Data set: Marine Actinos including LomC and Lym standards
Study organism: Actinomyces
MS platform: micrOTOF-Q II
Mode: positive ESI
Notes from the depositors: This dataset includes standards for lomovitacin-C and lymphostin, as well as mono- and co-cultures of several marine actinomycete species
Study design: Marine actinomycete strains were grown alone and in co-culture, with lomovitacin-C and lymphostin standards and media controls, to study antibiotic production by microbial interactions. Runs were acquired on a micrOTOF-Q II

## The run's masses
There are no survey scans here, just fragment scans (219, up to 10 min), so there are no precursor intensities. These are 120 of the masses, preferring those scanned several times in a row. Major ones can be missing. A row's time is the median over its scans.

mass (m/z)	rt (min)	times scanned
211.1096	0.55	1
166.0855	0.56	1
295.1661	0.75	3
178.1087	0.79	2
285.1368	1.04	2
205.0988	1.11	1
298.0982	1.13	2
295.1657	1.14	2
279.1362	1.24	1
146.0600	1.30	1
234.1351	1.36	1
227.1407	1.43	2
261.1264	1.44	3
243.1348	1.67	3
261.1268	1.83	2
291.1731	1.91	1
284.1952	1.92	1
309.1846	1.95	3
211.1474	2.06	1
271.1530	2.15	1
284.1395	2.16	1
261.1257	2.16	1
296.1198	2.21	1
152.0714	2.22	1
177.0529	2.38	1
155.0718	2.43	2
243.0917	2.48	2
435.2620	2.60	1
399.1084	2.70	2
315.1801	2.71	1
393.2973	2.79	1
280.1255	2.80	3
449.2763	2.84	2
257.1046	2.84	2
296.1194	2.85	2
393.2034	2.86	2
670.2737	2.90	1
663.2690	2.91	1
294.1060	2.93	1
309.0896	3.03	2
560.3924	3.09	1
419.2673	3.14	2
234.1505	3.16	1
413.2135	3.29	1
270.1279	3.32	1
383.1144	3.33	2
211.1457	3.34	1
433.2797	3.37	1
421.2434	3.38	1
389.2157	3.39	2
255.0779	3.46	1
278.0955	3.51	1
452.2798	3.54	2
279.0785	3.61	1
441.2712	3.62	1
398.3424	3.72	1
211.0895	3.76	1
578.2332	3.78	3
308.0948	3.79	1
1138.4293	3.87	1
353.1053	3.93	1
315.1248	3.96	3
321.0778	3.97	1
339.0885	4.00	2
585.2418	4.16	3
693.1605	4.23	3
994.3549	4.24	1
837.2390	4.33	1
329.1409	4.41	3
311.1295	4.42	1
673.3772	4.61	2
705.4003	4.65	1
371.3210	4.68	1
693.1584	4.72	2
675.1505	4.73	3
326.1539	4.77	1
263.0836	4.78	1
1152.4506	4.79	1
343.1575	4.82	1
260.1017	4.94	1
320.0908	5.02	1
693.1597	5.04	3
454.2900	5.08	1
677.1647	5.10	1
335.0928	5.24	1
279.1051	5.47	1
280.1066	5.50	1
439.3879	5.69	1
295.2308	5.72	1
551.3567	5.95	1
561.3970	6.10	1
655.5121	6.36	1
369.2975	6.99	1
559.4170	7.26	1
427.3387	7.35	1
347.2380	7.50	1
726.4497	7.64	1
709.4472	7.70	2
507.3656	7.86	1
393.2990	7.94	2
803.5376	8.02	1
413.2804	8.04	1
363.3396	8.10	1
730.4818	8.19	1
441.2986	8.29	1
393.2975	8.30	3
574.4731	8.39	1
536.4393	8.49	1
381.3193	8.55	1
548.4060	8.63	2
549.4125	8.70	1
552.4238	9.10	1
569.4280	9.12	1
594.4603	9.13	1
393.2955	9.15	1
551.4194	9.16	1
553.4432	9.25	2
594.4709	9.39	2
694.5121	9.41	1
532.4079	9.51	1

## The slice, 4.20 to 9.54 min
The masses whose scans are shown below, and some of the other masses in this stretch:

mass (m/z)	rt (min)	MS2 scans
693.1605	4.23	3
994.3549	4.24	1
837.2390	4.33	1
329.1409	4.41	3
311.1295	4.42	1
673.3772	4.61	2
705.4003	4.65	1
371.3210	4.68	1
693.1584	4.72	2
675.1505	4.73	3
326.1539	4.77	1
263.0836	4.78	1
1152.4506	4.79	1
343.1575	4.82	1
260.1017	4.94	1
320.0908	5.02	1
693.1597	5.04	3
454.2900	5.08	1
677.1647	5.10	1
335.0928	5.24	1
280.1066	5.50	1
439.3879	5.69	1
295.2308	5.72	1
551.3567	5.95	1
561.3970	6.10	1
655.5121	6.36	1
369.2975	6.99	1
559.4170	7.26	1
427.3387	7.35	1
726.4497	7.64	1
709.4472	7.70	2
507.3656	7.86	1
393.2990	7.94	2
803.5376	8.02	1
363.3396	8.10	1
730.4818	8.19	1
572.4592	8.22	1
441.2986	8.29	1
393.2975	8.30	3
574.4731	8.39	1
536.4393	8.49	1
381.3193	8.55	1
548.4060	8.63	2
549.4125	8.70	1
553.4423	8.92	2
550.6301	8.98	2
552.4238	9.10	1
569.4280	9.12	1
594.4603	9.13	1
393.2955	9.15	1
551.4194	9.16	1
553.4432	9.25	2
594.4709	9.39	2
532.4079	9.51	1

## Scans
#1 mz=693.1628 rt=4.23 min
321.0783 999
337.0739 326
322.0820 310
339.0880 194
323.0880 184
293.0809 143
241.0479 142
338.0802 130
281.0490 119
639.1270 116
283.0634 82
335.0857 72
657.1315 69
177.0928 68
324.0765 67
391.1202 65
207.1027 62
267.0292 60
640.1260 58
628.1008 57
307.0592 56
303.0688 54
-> Neutral losses: 3 H2O to 639.1270. Candidate ion formulas, none certain: C38H29O13+, score 0.16. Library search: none.

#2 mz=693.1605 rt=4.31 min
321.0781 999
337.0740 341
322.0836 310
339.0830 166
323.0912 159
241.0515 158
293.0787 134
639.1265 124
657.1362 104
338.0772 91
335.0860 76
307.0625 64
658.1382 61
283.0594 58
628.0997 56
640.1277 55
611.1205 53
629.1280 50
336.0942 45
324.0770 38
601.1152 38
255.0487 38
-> Neutral losses: 2 H2O to 657.1362, 3 H2O to 639.1265. Formula: undetermined. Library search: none.

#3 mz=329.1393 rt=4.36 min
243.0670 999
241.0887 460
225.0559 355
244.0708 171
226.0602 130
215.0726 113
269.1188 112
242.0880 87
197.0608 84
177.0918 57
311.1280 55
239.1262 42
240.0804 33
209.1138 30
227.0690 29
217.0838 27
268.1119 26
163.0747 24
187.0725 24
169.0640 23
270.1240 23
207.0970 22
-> Formula C19H20O5, ion [M+H]+. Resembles Metamycin A (CC(=O)C1c2cc3cccc(O)c3c(O)c2C(=O)CC1(O)C(C)C) but not peak for peak; possibly an isomer. Belongs to Benzenoids > Naphthalenes.
Peak assignments: 215.0726 = C13H11O3+; 217.0838 = C13H13O3+; 225.0559 = C14H9O3+; 227.0690 = C14H11O3+; 241.0887 = C15H13O3+; 243.0670 = C14H11O4+; 269.1188 = C17H17O3+; 311.1280 = C19H19O4+

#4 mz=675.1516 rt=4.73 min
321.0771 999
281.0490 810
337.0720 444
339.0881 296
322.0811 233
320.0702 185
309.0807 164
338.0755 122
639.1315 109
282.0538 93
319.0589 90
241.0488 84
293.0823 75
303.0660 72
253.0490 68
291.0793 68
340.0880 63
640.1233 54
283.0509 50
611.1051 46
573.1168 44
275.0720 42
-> Neutral losses: 2 H2O to 639.1315. Candidate ion formulas, none certain: C38H27O12+, score 0.78. If right, neutral C38H26O12, [M+H]+. Under C38H27O12+: assigned product ions: 639.1315 C38H23O10+, 611.1051 C36H19O10+, 573.1168 C34H21O9+, 339.0881 C19H15O6+, 337.0720 C19H13O6+, 321.0771 C19H13O5+, 319.0589 C19H11O5+, 303.0660 C19H11O4+, 293.0823 C18H13O4+, 275.0720 C18H11O3+, 253.0490 C15H9O4+, 241.0488 C14H9O4+. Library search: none.

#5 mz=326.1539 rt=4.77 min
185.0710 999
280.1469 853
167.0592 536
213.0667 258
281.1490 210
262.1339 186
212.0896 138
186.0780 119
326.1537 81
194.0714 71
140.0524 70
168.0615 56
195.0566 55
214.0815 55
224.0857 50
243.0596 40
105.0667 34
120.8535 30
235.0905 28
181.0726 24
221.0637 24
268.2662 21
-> Ion C18H20N3O3+, likely [M+H]+ of C18H19N3O3; structure open.
Ranked candidates for C18H19N3O3 [M+H]+: CCC(C)C(NC(=O)c1cc2c(cn1)[nH]c1ccccc12)C(=O)O (12%); CCC(C)C(NC(=O)c1nccc2c1[nH]c1ccccc12)C(=O)O (in silico) (9%); CC(C)CC(NC(=O)c1cc2c(cn1)[nH]c1ccccc12)C(=O)O (5%); something else (74%)
Peak assignments: 167.0592 = C11H7N2+; 185.0710 = C11H9N2O+; 194.0714 = C12H8N3+; 195.0566 = C12H7N2O+; 213.0667 = C12H9N2O2+; 262.1339 = C17H16N3+; 280.1469 = C17H18N3O+; 326.1537 = C18H20N3O3+ precursor

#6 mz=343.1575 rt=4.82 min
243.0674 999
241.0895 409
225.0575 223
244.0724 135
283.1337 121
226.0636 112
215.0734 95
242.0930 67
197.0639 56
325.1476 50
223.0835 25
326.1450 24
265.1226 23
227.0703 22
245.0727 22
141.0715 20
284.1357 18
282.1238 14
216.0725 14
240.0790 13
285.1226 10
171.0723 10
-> Ion C20H23O5+, likely [M+H]+ of C20H22O5; structure open.
Peak assignments: 225.0575 = C14H9O3+; 243.0674 = C14H11O4+; 283.1337 = C18H19O3+; 325.1476 = C20H21O4+

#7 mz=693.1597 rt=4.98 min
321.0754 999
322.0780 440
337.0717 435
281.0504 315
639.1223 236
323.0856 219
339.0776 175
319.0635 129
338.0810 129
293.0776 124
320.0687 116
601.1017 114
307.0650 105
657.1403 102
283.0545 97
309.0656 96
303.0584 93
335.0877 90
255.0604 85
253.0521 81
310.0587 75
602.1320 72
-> Neutral losses: 2 H2O to 657.1403, 3 H2O to 639.1223. Formula: undetermined. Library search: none.

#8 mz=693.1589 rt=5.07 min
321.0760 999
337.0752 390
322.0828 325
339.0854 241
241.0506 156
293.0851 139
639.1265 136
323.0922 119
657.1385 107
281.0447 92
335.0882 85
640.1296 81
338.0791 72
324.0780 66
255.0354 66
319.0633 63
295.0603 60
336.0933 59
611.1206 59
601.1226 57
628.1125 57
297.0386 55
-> Neutral losses: 2 H2O to 657.1385, 3 H2O to 639.1265. Formula: undetermined. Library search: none.

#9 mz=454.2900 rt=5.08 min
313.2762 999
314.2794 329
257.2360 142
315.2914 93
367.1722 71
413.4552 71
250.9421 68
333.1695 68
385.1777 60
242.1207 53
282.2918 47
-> A weak lead: LPE 16:0, C21H44NO7P, [M+H]+. This scan alone may not settle the call.
Peak assignments: 313.2762 = C19H37O3+; 315.2914 = C19H39O3+

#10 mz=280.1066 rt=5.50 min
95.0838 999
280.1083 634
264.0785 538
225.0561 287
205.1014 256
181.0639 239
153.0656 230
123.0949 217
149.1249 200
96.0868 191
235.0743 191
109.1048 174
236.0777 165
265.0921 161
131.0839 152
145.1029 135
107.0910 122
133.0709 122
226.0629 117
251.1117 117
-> Tentative composition C18H15O3+. The selected precursor is its M+1 isotope peak.

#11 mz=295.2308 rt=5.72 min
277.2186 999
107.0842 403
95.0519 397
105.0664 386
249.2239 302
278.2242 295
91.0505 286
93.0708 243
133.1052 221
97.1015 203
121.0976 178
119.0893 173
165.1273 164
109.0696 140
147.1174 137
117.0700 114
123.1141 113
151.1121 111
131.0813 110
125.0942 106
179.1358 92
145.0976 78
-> Ion formula C18H31O3+; adduct and structure open.
Peak assignments: 93.0708 = C7H9+; 97.1015 = C7H13+; 107.0842 = C8H11+; 117.0700 = C9H9+; 147.1174 = C11H15+; 151.1121 = C10H15O+; 165.1273 = C11H17O+; 249.2239 = C17H29O+; 277.2186 = C18H29O2+

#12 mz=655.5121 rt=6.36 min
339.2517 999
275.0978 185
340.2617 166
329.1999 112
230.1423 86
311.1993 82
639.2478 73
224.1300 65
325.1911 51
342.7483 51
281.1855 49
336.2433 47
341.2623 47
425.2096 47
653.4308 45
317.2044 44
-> Tentative composition C36H72NaO8+. Another ion of the same compound would help confirm this.
Peak assignments: 329.1999 = C17H29O6+

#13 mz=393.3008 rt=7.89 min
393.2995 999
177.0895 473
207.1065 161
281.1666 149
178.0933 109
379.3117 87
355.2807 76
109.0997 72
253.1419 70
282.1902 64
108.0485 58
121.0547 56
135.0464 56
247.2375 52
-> Ion C22H42NaO4+, likely [M+Na]+ of C22H42O4; structure open. This scan alone may not settle the call.
Ranked candidates for C22H42O4 [M+Na]+: Dioctyl adipate, CCCCCCCCOC(=O)CCCCC(=O)OCCCCCCCC (16%); something else (84%)
Peak assignments: 253.1419 = C12H22NaO4+; 393.2995 = C22H42NaO4+ precursor

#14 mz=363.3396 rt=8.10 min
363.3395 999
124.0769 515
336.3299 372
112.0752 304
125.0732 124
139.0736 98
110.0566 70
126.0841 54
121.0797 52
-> Candidate ion formulas, none certain: C23H43N2O+, score 0.65. If right, neutral C23H42N2O, [M+H]+. Under C23H43N2O+: assigned ions: 336.3299 C22H42NO+, 124.0769 C7H10NO+, 112.0752 C6H10NO+. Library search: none.

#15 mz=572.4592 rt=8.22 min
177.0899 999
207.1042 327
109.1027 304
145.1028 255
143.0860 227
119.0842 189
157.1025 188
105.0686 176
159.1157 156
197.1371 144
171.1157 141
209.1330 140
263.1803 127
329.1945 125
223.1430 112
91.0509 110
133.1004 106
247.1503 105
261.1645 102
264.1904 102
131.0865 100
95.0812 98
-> Low-mass fragments fit 109.1027 C8H13+. Candidate ion formulas, none certain: C32H62NO7+, score 0.21. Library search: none.

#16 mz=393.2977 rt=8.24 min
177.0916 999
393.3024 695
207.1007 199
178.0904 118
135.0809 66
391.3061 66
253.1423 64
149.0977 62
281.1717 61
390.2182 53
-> Candidate ion formulas, none certain: C24H41O4+, score 0.19; C19H41N2O6+, score 0.13. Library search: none.

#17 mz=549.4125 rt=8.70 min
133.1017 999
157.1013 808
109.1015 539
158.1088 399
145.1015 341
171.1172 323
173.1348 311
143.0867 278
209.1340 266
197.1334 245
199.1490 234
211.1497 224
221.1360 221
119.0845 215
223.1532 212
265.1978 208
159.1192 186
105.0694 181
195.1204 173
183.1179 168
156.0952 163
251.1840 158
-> Candidate ion formulas, none certain: C32H57N2O3S+, score 0.10. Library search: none.

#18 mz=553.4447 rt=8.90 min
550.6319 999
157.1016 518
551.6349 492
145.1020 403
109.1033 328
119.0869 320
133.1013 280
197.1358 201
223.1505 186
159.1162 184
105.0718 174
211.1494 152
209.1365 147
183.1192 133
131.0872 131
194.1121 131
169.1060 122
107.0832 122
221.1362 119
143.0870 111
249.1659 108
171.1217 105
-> Ion formula C40H57O+; adduct and structure open. Likely class: Prenol lipids.
Peak assignments: 105.0718 = C8H9+; 119.0869 = C9H11+; 131.0872 = C10H11+; 133.1013 = C10H13+; 143.0870 = C11H11+; 145.1020 = C11H13+; 157.1016 = C12H13+; 159.1162 = C12H15+; 183.1192 = C14H15+; 211.1494 = C16H19+; 223.1505 = C17H19+; 249.1659 = C19H21+

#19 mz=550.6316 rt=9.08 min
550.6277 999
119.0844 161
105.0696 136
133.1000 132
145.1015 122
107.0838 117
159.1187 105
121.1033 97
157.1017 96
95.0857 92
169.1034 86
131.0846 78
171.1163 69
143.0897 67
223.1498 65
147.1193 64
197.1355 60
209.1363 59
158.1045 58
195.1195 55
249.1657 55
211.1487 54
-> Candidate ion formulas, none certain: C38H80N+, score 0.51. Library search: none.

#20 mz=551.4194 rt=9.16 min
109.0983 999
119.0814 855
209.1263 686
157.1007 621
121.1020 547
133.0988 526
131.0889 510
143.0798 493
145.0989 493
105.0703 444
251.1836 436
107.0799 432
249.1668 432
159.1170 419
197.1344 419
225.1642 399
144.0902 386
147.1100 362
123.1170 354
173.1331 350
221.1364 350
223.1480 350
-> Low-mass fragments fit 121.1020 C9H13+, 107.0799 C3H11N2O2+. Formula: undetermined. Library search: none.

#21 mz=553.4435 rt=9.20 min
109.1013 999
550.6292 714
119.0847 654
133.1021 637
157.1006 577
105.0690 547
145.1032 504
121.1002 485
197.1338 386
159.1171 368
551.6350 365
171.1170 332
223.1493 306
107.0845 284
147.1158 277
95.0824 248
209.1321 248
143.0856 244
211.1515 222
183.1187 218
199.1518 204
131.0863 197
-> Tentatively beta-Cryptoxanthin, CC(C=CC=C(C)C=CC1=C(C)CCCC1(C)C)=CC=CC=C(C)C=CC=C(C)C=CC1=C(C)CC(O)CC1(C)C or a related isomer (C40H56O, [M+H]+). Likely class: Prenol lipids.
Ranked candidates for C40H56O [M+H]+: beta-Cryptoxanthin, CC(C=CC=C(C)C=CC1=C(C)CCCC1(C)C)=CC=CC=C(C)C=CC=C(C)C=CC1=C(C)CC(O)CC1(C)C (27%); Rubixanthin, CC(C)=CCCC(C)=CC=CC(C)=CC=CC(C)=CC=CC=C(C)C=CC=C(C)C=CC1=C(C)CC(O)CC1(C)C (21%); Mutatochrome, CC(C=CC=C(C)C=CC1=C(C)CCCC1(C)C)=CC=CC=C(C)C=CC=C(C)C1C=C2C(C)(C)CCCC2(C)O1 (4%); delta-Carotene-1,2-epoxide, CC(C=CC=C(C)C=CC=C(C)CCC1OC1(C)C)=CC=CC=C(C)C=CC=C(C)C=CC1C(C)=CCCC1(C)C (3%); something else (45%)
Peak assignments: 105.0690 = C8H9+; 107.0845 = C8H11+; 109.1013 = C8H13+; 119.0847 = C9H11+; 121.1002 = C9H13+; 131.0863 = C10H11+; 133.1021 = C10H13+; 143.0856 = C11H11+; 145.1032 = C11H13+; 147.1158 = C11H15+; 157.1006 = C12H13+; 159.1171 = C12H15+; 171.1170 = C13H15+; 183.1187 = C14H15+; 197.1338 = C15H17+; 209.1321 = C16H17+; 223.1493 = C17H19+

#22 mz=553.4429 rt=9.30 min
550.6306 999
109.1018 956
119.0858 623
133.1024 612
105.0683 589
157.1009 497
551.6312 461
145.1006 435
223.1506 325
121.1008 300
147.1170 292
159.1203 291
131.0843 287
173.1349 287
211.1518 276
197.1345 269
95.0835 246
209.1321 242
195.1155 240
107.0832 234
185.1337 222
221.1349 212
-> Ion formula C40H57O+; adduct and structure open. Likely class: Prenol lipids.
Peak assignments: 105.0683 = C8H9+; 109.1018 = C8H13+; 119.0858 = C9H11+; 121.1008 = C9H13+; 131.0843 = C10H11+; 133.1024 = C10H13+; 145.1006 = C11H13+; 147.1170 = C11H15+; 157.1009 = C12H13+; 185.1337 = C14H17+; 195.1155 = C15H15+; 197.1345 = C15H17+; 209.1321 = C16H17+; 221.1349 = C17H17+; 223.1506 = C17H19+

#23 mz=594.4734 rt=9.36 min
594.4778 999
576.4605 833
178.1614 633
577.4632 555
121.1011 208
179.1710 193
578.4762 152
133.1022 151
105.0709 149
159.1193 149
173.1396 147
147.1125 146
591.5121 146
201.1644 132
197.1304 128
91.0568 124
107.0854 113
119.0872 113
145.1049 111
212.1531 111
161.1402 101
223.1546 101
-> Tentative composition C35H64NO6+.
Peak assignments: 105.0709 = C8H9+; 107.0854 = C8H11+; 119.0872 = C9H11+; 121.1011 = C9H13+; 133.1022 = C10H13+; 178.1614 = C12H20N+; 197.1304 = C15H17+; 201.1644 = C15H21+; 223.1546 = C10H23O5+; 576.4605 = C35H62NO5+; 594.4778 = C35H64NO6+ precursor

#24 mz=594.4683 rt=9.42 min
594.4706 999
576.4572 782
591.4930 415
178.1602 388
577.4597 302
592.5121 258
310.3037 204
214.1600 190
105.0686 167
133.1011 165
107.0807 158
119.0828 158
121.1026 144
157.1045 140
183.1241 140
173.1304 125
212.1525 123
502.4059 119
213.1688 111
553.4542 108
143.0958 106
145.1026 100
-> Neutral losses: H2O to 576.4572. Low-mass fragments fit 121.1026 C9H13+. Formula: undetermined. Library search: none.

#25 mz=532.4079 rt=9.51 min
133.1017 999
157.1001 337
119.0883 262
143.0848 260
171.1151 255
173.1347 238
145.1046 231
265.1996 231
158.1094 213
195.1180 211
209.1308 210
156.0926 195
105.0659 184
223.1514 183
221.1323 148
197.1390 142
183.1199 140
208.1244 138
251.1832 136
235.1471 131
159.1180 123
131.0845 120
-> Candidate ion formulas, none certain: C29H58NO5S+, score 0.25. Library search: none.

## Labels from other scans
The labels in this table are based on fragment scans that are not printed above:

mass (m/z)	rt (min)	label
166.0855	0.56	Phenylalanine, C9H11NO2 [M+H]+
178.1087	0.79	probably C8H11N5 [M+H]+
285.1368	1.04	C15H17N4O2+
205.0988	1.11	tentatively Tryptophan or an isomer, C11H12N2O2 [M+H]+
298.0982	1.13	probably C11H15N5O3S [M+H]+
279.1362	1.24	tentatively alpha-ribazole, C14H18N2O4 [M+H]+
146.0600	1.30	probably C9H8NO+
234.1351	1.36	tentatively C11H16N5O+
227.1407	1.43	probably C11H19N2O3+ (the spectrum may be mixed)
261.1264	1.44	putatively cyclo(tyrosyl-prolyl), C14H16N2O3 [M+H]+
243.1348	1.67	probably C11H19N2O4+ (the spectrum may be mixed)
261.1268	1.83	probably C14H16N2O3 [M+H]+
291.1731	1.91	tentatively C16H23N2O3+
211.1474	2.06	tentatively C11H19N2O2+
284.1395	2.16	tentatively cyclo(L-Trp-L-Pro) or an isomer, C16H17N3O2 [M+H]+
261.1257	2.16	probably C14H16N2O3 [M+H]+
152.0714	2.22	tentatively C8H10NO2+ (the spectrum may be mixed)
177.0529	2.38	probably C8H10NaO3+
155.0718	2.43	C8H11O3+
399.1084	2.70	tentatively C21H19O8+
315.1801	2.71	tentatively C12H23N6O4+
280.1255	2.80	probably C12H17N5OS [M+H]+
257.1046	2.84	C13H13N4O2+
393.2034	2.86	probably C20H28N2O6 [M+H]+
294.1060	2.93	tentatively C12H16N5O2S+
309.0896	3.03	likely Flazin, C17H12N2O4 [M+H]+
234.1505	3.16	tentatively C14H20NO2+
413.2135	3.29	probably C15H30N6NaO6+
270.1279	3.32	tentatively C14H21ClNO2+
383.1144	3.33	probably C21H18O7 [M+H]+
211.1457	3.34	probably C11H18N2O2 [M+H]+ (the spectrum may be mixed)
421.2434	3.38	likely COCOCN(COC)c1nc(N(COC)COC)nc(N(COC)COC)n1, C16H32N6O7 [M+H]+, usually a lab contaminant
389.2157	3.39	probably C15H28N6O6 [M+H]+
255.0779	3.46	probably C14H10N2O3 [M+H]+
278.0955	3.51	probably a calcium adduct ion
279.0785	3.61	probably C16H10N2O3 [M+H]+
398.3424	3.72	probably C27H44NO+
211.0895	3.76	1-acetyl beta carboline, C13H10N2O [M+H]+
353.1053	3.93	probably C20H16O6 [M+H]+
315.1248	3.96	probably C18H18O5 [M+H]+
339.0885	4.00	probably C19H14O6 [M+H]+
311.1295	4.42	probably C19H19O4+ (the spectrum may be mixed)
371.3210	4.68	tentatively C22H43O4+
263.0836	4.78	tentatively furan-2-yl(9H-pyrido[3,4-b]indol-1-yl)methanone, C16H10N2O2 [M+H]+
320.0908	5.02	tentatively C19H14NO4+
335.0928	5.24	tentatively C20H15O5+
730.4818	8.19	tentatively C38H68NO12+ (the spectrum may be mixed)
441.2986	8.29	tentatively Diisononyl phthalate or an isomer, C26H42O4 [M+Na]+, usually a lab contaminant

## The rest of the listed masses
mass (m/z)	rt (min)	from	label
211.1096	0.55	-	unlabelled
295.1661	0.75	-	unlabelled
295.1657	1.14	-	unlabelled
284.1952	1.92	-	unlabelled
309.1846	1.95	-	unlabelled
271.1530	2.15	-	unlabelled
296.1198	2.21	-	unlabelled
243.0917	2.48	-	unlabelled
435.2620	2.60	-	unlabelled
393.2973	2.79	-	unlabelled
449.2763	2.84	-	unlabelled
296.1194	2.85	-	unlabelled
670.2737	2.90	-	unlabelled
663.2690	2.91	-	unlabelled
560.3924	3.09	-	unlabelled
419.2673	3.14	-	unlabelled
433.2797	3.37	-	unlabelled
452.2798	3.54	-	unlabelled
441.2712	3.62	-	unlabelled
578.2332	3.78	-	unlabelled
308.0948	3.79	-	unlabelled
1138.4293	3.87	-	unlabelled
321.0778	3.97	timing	probably [M+H-H2O]+ of the molecule that gives 339.0885 (C19H14O6)
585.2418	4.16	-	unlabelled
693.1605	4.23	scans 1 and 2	unlabelled
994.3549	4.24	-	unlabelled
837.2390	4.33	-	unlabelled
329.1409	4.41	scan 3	tentatively Metamycin A or an isomer, C19H20O5 [M+H]+
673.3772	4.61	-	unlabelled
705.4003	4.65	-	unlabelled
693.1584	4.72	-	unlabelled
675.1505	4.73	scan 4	unlabelled
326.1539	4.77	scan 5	probably C18H19N3O3 [M+H]+
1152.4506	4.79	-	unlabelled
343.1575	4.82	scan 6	probably C20H22O5 [M+H]+
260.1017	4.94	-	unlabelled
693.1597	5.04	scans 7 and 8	unlabelled
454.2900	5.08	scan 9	tentatively LPE 16:0, C21H44NO7P [M+H]+
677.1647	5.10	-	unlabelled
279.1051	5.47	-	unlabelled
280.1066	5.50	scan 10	perhaps an isotope peak of C18H15O3+
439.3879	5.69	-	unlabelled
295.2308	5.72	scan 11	C18H31O3+
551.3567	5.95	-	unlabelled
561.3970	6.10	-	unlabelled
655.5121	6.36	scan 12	tentatively C36H72NaO8+
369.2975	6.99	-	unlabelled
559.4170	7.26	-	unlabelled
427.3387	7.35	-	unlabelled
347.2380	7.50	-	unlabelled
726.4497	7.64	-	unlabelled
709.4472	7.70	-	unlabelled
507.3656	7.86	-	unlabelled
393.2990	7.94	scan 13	probably C22H42O4 [M+Na]+
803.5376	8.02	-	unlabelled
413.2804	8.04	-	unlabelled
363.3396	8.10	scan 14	unlabelled
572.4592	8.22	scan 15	unlabelled
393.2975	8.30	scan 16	unlabelled
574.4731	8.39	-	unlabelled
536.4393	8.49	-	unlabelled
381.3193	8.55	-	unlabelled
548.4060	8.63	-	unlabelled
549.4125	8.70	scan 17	unlabelled
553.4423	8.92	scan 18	C40H57O+
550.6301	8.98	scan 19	unlabelled
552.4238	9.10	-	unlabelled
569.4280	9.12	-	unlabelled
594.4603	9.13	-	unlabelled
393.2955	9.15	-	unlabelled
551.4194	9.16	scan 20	unlabelled
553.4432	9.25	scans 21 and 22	tentatively beta-Cryptoxanthin or an isomer, C40H56O [M+H]+
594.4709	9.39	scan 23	tentatively C35H64NO6+
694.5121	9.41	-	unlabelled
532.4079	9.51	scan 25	unlabelled

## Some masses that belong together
- At 4.00 min, 2 masses probably come from one molecule, C19H14O6: 339.0885 [M+H]+ and 321.0778 [M+H-H2O]+.